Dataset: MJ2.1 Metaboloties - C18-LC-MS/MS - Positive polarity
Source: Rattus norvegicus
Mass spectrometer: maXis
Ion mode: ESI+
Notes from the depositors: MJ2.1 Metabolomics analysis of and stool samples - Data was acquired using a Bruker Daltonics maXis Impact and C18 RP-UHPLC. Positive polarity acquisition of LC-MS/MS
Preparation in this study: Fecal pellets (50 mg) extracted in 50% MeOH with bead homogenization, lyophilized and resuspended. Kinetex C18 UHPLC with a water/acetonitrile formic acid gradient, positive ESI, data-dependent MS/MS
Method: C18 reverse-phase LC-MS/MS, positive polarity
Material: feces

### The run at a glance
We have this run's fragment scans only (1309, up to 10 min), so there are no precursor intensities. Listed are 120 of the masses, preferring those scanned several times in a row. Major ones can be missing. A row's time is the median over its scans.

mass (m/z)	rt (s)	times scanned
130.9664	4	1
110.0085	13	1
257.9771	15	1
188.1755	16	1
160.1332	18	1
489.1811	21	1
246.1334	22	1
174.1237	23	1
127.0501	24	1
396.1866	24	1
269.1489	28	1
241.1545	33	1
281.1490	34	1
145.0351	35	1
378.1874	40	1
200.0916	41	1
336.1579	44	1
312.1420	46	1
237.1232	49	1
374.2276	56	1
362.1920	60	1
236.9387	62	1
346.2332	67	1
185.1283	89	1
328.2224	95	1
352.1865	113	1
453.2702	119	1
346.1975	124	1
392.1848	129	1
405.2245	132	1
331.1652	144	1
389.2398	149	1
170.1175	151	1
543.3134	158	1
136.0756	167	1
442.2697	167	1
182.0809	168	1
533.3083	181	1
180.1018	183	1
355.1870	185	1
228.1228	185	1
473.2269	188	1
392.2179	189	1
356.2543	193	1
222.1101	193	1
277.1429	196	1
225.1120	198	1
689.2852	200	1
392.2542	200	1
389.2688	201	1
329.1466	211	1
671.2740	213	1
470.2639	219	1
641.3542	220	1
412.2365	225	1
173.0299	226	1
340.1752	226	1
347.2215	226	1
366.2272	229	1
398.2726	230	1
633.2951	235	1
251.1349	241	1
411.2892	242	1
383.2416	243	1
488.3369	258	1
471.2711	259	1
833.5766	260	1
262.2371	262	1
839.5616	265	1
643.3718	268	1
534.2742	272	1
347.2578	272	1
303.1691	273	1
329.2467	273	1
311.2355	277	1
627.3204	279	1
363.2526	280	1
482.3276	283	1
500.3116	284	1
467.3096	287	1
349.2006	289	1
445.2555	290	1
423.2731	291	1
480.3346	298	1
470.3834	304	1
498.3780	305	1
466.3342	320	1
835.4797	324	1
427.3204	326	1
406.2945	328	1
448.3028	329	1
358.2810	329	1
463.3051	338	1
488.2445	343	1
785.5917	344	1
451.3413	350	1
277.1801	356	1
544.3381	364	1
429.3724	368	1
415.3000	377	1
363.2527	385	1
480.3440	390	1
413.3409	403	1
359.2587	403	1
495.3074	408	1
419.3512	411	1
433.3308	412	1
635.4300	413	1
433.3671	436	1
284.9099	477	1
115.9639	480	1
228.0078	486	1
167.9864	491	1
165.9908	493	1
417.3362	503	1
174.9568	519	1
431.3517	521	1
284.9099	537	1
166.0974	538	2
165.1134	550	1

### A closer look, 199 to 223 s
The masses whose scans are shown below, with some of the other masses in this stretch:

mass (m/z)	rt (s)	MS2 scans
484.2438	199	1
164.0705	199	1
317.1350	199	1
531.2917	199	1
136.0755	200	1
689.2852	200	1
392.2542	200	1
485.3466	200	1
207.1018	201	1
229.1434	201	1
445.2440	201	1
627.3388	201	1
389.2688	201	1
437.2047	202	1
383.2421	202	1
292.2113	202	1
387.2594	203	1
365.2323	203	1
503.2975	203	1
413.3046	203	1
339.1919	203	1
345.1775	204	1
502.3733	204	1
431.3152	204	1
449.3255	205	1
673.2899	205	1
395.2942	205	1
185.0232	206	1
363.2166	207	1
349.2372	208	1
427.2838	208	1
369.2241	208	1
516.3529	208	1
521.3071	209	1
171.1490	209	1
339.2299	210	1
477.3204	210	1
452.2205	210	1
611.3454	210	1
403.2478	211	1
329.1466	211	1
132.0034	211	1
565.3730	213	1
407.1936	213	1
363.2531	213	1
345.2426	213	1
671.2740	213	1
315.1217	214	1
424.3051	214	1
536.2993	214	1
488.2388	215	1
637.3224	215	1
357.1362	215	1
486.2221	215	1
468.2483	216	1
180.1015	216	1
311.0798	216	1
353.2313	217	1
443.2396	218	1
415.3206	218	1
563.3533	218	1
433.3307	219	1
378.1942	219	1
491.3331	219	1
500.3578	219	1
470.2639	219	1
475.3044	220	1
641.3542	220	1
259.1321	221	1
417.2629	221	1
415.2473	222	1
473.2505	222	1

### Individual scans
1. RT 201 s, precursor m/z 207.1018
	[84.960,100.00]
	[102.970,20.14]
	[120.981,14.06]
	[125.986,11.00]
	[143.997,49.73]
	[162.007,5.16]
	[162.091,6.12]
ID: Likely calcium adduct ion: CaC6H19N2O3+. Estimated probability 0.75.

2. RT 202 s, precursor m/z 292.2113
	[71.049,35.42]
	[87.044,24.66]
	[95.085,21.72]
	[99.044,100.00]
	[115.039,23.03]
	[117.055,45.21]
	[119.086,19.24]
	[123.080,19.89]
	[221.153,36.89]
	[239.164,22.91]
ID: A weak lead: FA 14:1;O3, C14H26O5, [M+NH4]+. Estimated probability 0.71.
Peaks: 71.049 C4H7O+; 87.044 C4H7O2+; 95.085 C7H11+; 99.044 C5H7O2+; 115.039 C5H7O3+; 117.055 C5H9O3+; 119.086 C9H11+; 123.080 C8H11O+; 221.153 C14H21O2+; 239.164 C14H23O3+ (2 H2O + NH3 lost)

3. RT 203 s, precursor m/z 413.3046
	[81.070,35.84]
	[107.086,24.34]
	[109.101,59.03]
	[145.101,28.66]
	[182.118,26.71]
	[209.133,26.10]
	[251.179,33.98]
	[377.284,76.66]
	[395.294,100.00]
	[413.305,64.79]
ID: Neutral losses: H2O to 395.294, 2 H2O to 377.284. By mass alone: 145.101 C11H13+, 109.101 C8H13+, 107.086 C8H11+, 81.070 C6H9+.

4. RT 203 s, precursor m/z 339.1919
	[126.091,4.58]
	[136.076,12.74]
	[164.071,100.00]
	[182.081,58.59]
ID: Best ion formula, uncertain: C20H28NaO3+. Another ion of the same compound would help confirm this. Much of the strong signal is not assigned to this ion.

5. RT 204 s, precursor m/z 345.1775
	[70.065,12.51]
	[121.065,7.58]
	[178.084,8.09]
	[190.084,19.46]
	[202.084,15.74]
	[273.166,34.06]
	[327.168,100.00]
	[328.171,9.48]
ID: Neutral losses: H2O to 327.168. By mass alone: 70.065 C4H8N+.

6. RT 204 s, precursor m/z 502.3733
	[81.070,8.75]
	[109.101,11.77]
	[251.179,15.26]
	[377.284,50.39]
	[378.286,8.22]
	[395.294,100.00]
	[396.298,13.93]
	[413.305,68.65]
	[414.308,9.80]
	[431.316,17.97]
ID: C27H52NO7+; most likely C27H48O7 as [M+NH4]+. No structure assigned. Much of the strong signal is not assigned to this ion.

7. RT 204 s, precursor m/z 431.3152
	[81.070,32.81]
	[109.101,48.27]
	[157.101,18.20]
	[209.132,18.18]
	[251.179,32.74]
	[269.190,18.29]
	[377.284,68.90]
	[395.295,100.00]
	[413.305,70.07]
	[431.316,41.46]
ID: Neutral losses: H2O to 413.305, 2 H2O to 395.295, 3 H2O to 377.284. By mass alone: 157.101 C12H13+, 109.101 C8H13+, 81.070 C6H9+.

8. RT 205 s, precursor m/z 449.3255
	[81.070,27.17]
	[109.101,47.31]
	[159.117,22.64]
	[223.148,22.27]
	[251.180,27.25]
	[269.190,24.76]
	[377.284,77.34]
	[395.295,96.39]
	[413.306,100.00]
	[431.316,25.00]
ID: Comes out with scan 6, and together they fit one molecule, C27H48O7, as [M+NH4]+ there and [M+H-2H2O]+ here. Going by this scan only: Neutral losses: H2O to 431.316, 2 H2O to 413.306, 3 H2O to 395.295. By mass alone: 159.117 C12H15+, 109.101 C8H13+, 81.070 C6H9+.

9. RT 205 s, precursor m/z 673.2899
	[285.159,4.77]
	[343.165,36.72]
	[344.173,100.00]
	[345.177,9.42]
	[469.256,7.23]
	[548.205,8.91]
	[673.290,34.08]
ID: Candidate ion formulas, none certain: C41H41N2O7+ 0.08.

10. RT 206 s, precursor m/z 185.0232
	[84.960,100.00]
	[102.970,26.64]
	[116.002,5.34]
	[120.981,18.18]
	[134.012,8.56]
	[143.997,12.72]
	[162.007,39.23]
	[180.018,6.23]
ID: Likely calcium adduct ion: CaC5H9N2O3+. Estimated probability 0.93.

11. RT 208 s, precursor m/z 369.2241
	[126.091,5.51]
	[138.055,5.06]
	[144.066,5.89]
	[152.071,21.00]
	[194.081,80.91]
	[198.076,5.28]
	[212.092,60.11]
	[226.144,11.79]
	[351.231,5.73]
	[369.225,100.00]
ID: By mass alone: 152.071 C8H10NO2+, 144.066 C6H10NO3+, 138.055 C7H8NO2+, 126.091 C7H12NO+.

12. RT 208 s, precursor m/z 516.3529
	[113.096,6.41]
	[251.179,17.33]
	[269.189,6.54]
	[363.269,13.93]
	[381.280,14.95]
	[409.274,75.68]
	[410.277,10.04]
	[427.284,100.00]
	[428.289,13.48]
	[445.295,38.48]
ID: C27H50NO8+; most likely C27H46O8 as [M+NH4]+. No structure assigned. Estimated probability 0.88. Likely class: Steroids and steroid derivatives.
Peaks: 113.096 C7H13O+; 251.179 C19H23+; 269.189 C19H25O+; 381.280 C26H37O2+; 427.284 C27H39O4+; 445.295 C27H41O5+

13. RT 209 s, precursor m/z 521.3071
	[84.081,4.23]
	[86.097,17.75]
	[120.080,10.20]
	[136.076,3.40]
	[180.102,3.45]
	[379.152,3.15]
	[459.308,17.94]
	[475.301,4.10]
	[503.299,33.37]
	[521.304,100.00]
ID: Comes out with scan 12, and together they fit one molecule, C27H46O8, as [M+NH4]+ there and [M+Na]+ here. Going by this scan only: Neutral losses: H2O to 503.299, CH2O2 to 475.301. Candidate ion formulas, none certain: C24H45N2O10+ 0.70. Top candidate: [M+H]+ of C24H44N2O10. Assuming C24H45N2O10+: fragments: 503.299 C24H43N2O9+, 475.301 C23H43N2O8+, 459.308 C23H43N2O7+, 180.102 C10H14NO2+, 136.076 C8H10NO+, 120.080 C8H10N+, 86.097 C5H12N+, 84.081 C5H10N+.

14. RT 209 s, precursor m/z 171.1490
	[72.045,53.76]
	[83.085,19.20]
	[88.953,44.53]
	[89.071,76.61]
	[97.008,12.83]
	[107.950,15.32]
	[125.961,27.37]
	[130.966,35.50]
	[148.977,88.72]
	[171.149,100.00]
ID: The ion is C9H19N2O+. Much of the strong signal is not assigned to this ion.

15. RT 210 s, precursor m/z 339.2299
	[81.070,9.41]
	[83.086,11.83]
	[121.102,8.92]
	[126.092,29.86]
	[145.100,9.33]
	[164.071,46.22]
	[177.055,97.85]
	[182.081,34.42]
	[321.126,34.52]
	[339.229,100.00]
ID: Best ion formula, uncertain: C21H32NaO2+. Another ion of the same compound would help confirm this. Much of the strong signal is not assigned to this ion.

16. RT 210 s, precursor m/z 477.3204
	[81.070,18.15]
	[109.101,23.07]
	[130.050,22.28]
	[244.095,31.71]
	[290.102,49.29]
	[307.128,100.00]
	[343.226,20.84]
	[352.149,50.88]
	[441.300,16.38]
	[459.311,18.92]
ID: Best ion formula, uncertain: C28H45O6+. Much of the strong signal is not assigned to this ion.

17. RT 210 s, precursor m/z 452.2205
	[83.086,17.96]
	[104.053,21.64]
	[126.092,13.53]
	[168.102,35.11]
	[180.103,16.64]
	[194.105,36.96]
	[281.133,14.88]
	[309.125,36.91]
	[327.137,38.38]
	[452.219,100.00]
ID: By mass alone: 126.092 C7H12NO+, 83.086 C6H11+.

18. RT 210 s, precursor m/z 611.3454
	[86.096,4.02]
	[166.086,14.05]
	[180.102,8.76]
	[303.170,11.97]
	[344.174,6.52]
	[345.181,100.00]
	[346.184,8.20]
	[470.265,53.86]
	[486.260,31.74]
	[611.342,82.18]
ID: C33H47N4O7+; most likely C33H46N4O7 as [M+H]+. No structure assigned. Estimated probability 0.87. Likely class: Tetrapyrroles and derivatives.
Peaks: 86.096 C5H12N+; 166.086 C9H12NO2+; 180.102 C10H14NO2+; 303.170 C17H23N2O3+; 345.181 C19H25N2O4+; 470.265 C26H36N3O5+; 486.260 C26H36N3O6+; 611.342 C33H47N4O7+ (precursor)
Structure candidates for C33H46N4O7 [M+H]+, most likely first: CCC1C(C=C2NC(Cc3[nH]c(CC4NC(=O)C(C(C)O)=C4C)c(C)c3CCC(=O)O)=C(CCC(=O)O)C2C)NC(=O)C1C, p=0.09; CCC1C(CC2=NC(Cc3[nH]c(CC4NC(=O)C(CCO)=C4C)c(C)c3CCC(=O)O)C(CCC(=O)O)=C2C)NC(=O)C1C (in silico), p=0.07; CCC1=C(C)C(Cc2[nH]c(Cc3[nH]c(CC4NC(=O)C(C)C4CCO)c(C)c3CCC(=O)O)c(CCC(=O)O)c2C)NC1=O (in silico), p=0.04; other, p=0.80

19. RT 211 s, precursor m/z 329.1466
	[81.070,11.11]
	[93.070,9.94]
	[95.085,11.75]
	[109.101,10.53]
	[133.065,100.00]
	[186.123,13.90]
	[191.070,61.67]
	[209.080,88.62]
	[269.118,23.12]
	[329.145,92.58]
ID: By mass alone: 109.101 C8H13+, 95.085 C7H11+, 93.070 C7H9+, 81.070 C6H9+.

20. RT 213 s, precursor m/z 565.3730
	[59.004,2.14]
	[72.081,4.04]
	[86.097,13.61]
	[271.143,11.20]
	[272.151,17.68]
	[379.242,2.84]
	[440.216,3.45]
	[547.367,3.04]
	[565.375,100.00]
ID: By mass alone: 86.097 C5H12N+, 72.081 C4H10N+. Possible markers: 86.097 (leucine or isoleucine immonium).

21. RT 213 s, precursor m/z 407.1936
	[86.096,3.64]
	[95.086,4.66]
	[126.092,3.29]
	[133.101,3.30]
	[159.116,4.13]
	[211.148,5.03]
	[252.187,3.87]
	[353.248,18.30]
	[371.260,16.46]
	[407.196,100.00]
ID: By mass alone: 159.116 C12H15+, 133.101 C10H13+, 126.092 C7H12NO+, 95.086 C7H11+, 86.096 C5H12N+. Possible markers: 86.096 (leucine or isoleucine immonium).

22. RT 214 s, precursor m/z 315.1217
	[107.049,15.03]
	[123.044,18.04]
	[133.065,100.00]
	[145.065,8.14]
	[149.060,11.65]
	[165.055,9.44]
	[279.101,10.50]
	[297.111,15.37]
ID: C18H19O5+; most likely C18H18O5 as [M+H]+. No structure assigned. Estimated probability 0.99.
Peaks: 107.049 C7H7O+; 123.044 C7H7O2+; 133.065 C9H9O+; 145.065 C10H9O+; 149.060 C9H9O2+; 165.055 C9H9O3+; 279.101 C18H15O3+ (2 H2O lost); 297.111 C18H17O4+ (H2O lost)
Structure candidates for C18H18O5 [M+H]+, most likely first: 5-Hydroxyenterolactone, O=C1OCC(Cc2cccc(O)c2)C1Cc1cc(O)cc(O)c1, p=0.26; 4'-Hydroxyenterolactone, O=C1OCC(Cc2ccc(O)c(O)c2)C1Cc1cccc(O)c1, p=0.10; 4-Hydroxyenterolactone, O=C1OCC(Cc2cccc(O)c2)C1Cc1ccc(O)c(O)c1, p=0.08; 6'-Hydroxyenterolactone, O=C1OCC(Cc2cc(O)ccc2O)C1Cc1cccc(O)c1, p=0.04; 6-Hydroxyenterolactone, O=C1OCC(Cc2cccc(O)c2)C1Cc1cc(O)ccc1O, p=0.04; other, p=0.48

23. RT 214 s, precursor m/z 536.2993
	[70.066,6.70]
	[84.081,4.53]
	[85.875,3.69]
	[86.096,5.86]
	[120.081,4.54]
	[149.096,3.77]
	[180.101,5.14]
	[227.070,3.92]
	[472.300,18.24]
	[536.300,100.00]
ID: By mass alone: 149.096 C10H13O+, 120.081 C8H10N+, 86.096 C5H12N+, 84.081 C5H10N+, 70.066 C4H8N+. Possible markers: 120.081 (phenylalanine immonium), 86.096 (leucine or isoleucine immonium), 84.081 (lysine or pipecolate immonium).

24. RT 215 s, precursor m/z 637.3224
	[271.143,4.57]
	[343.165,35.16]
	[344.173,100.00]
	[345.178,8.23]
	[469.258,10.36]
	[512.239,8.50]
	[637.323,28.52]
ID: Best ion formula, uncertain: C34H45N4O8+. Another ion of the same compound would help confirm this. Estimated probability 0.79.
Peaks: 271.143 C16H19N2O2+; 343.165 C19H23N2O4+; 344.173 C19H24N2O4+•; 512.239 C27H34N3O7+; 637.323 C34H45N4O8+ (precursor)

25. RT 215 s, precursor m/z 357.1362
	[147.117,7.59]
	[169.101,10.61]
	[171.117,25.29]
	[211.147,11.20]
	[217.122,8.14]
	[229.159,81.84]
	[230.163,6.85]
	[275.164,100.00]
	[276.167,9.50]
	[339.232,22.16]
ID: Best ion formula, uncertain: C17H25O6S+. A better scan would help confirm this. Estimated probability 0.71.
Peaks: 147.117 C11H15+; 169.101 C13H13+; 171.117 C13H15+; 211.147 C16H19+; 217.122 C14H17O2+; 229.159 C16H21O+; 275.164 C17H23O3+ (H2O3S lost)

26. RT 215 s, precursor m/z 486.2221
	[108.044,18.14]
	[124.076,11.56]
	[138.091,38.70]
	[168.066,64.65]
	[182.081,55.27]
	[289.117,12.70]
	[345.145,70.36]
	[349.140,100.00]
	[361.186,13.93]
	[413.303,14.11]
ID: By mass alone: 168.066 C8H10NO3+. Candidate ion formulas, none certain: C25H32N3O7+ 0.08.

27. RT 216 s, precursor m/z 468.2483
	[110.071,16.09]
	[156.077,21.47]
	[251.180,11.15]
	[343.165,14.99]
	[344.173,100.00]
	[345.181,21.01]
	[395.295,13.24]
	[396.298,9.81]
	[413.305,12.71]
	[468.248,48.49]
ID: Best ion formula, uncertain: C26H34N3O5+. Possibly formed in the source. Estimated probability 0.70.
Peaks: 110.071 C5H8N3+; 156.077 C6H10N3O2+; 251.180 C19H23+; 343.165 C19H23N2O4+; 344.173 C19H24N2O4+•; 345.181 C19H25N2O4+; 468.248 C26H34N3O5+ (precursor)

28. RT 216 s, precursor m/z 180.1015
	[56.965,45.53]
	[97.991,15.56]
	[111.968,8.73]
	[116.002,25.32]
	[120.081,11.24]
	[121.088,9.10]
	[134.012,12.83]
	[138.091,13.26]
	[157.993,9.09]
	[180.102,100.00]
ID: The ion is C10H14NO2+.

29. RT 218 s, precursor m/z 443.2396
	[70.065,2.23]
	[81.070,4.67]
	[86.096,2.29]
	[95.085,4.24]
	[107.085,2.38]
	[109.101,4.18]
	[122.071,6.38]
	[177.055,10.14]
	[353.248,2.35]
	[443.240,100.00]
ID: By mass alone: 122.071 C6H8N3+, 109.101 C8H13+, 107.085 C8H11+, 95.085 C7H11+, 86.096 C5H12N+, 81.070 C6H9+, 70.065 C4H8N+. Possible markers: 86.096 (leucine or isoleucine immonium), 70.065 (proline immonium).

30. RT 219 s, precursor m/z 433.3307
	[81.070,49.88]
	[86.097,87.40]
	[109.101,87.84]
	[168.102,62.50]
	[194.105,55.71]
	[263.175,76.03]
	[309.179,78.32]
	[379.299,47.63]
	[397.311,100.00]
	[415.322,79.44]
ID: Neutral losses: H2O to 415.322, 2 H2O to 397.311, 3 H2O to 379.299. By mass alone: 109.101 C8H13+, 86.097 C5H12N+, 81.070 C6H9+. Possible markers: 86.097 (leucine or isoleucine immonium).

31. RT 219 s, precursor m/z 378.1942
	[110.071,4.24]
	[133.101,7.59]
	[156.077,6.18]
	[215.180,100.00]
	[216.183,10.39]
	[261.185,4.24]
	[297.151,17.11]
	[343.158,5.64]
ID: By mass alone: 156.077 C6H10N3O2+, 133.101 C10H13+.

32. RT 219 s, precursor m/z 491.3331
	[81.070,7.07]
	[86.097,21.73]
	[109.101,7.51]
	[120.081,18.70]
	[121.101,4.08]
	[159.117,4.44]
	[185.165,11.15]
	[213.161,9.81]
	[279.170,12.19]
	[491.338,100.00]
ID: By mass alone: 159.117 C12H15+, 121.101 C9H13+, 120.081 C8H10N+, 109.101 C8H13+, 86.097 C5H12N+, 81.070 C6H9+. Possible markers: 120.081 (phenylalanine immonium), 86.097 (leucine or isoleucine immonium).

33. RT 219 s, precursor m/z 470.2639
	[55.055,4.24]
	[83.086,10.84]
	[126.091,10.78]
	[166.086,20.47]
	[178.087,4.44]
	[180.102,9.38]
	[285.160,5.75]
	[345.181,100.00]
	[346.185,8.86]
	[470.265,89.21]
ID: Best ion formula, uncertain: C26H36N3O5+. Possibly formed in the source. Estimated probability 0.90.
Peaks: 55.055 C4H7+; 83.086 C6H11+; 126.091 C7H12NO+; 166.086 C9H12NO2+; 178.087 C10H12NO2+; 180.102 C10H14NO2+; 285.160 C17H21N2O2+; 345.181 C19H25N2O4+; 470.265 C26H36N3O5+ (precursor)

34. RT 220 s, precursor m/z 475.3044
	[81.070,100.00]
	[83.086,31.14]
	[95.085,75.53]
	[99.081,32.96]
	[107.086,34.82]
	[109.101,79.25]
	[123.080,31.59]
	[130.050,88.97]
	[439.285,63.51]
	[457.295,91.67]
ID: Neutral losses: H2O to 457.295, 2 H2O to 439.285. By mass alone: 130.050 C5H8NO3+, 123.080 C8H11O+, 109.101 C8H13+, 107.086 C8H11+, 99.081 C6H11O+, 95.085 C7H11+, 83.086 C6H11+, 81.070 C6H9+.

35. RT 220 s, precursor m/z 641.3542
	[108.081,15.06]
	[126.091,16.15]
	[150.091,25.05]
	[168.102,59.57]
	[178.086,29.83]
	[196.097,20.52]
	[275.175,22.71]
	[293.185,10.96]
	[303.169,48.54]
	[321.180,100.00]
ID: Best ion formula, uncertain: C34H49N4O8+. Another ion of the same compound would help confirm this. Estimated probability 0.75.
Peaks: 108.081 C7H10N+; 126.091 C7H12NO+; 150.091 C9H12NO+; 168.102 C9H14NO2+; 178.086 C10H12NO2+; 196.097 C10H14NO3+; 275.175 C16H23N2O2+; 293.185 C16H25N2O3+; 303.169 C17H23N2O3+; 321.180 C17H25N2O4+

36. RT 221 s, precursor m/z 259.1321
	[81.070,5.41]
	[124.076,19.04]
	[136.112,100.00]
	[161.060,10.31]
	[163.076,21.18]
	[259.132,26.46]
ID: The ion is C16H19O3+. A better scan would help confirm this. Much of the strong signal is not assigned to this ion.

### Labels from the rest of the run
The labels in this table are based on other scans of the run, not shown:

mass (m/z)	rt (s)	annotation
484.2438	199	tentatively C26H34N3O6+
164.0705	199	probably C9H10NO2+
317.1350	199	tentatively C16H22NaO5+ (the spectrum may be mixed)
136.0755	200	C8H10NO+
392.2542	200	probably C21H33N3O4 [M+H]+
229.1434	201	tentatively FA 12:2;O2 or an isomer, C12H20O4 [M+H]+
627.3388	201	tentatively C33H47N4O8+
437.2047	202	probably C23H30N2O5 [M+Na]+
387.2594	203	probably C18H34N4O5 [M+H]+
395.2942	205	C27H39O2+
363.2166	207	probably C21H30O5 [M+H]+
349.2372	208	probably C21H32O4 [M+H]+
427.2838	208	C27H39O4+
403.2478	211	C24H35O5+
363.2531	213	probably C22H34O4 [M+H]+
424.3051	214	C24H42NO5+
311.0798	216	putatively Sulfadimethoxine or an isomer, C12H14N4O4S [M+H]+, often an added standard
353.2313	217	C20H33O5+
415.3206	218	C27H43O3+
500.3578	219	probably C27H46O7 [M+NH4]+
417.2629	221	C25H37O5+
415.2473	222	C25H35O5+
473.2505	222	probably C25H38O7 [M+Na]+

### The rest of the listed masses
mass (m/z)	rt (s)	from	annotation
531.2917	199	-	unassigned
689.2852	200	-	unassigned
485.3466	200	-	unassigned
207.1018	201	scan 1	probably a calcium adduct ion
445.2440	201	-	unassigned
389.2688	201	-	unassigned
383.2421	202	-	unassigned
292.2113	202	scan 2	tentatively FA 14:1;O3, C14H26O5 [M+NH4]+
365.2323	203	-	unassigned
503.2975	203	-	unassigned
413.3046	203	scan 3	unassigned
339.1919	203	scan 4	tentatively C20H28NaO3+ (the spectrum may be mixed)
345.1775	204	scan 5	unassigned
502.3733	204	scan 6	probably C27H48O7 [M+NH4]+ (the spectrum may be mixed)
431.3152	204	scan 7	unassigned
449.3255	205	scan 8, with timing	probably [M+H-2H2O]+ of the molecule that gives 502.3733 (C27H48O7)
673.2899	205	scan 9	unassigned
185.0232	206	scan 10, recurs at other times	probably a calcium adduct ion (perhaps background, or a peak's tail)
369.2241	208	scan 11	unassigned
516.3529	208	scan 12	probably C27H46O8 [M+NH4]+
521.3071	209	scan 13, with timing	probably [M+Na]+ of the molecule that gives 516.3529 (C27H46O8)
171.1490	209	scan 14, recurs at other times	probably C9H19N2O+ (the spectrum may be mixed) (perhaps background, or a peak's tail)
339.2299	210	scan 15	tentatively C21H32NaO2+ (the spectrum may be mixed)
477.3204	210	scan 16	tentatively C28H45O6+ (the spectrum may be mixed)
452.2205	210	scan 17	unassigned
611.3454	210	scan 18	probably C33H46N4O7 [M+H]+
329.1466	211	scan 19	unassigned
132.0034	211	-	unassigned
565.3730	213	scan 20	unassigned
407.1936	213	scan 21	unassigned
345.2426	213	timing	probably [M+H-H2O]+ of the molecule that gives 363.2531 (C22H34O4)
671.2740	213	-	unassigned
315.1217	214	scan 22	probably C18H18O5 [M+H]+
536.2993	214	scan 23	unassigned
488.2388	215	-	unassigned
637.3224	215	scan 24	tentatively C34H45N4O8+
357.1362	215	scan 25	tentatively C17H25O6S+
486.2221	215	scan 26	unassigned
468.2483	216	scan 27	tentatively C26H34N3O5+
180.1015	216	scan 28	probably C10H14NO2+
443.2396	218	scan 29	unassigned
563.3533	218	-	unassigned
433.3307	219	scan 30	unassigned
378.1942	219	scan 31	unassigned
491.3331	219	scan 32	unassigned
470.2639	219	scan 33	tentatively C26H36N3O5+
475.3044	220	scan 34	unassigned
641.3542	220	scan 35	tentatively C34H49N4O8+
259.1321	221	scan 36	probably C16H19O3+ (the spectrum may be mixed)

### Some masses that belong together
- At 204 s, 2 masses probably come from one molecule, C27H48O7: 502.3733 [M+NH4]+ and 449.3255 [M+H-2H2O]+.
- At 208 s, 2 masses probably come from one molecule, C27H46O8: 516.3529 [M+NH4]+ and 521.3071 [M+Na]+.
- At 213 s, 2 masses probably come from one molecule, C22H34O4: 363.2531 [M+H]+ and 345.2426 [M+H-H2O]+.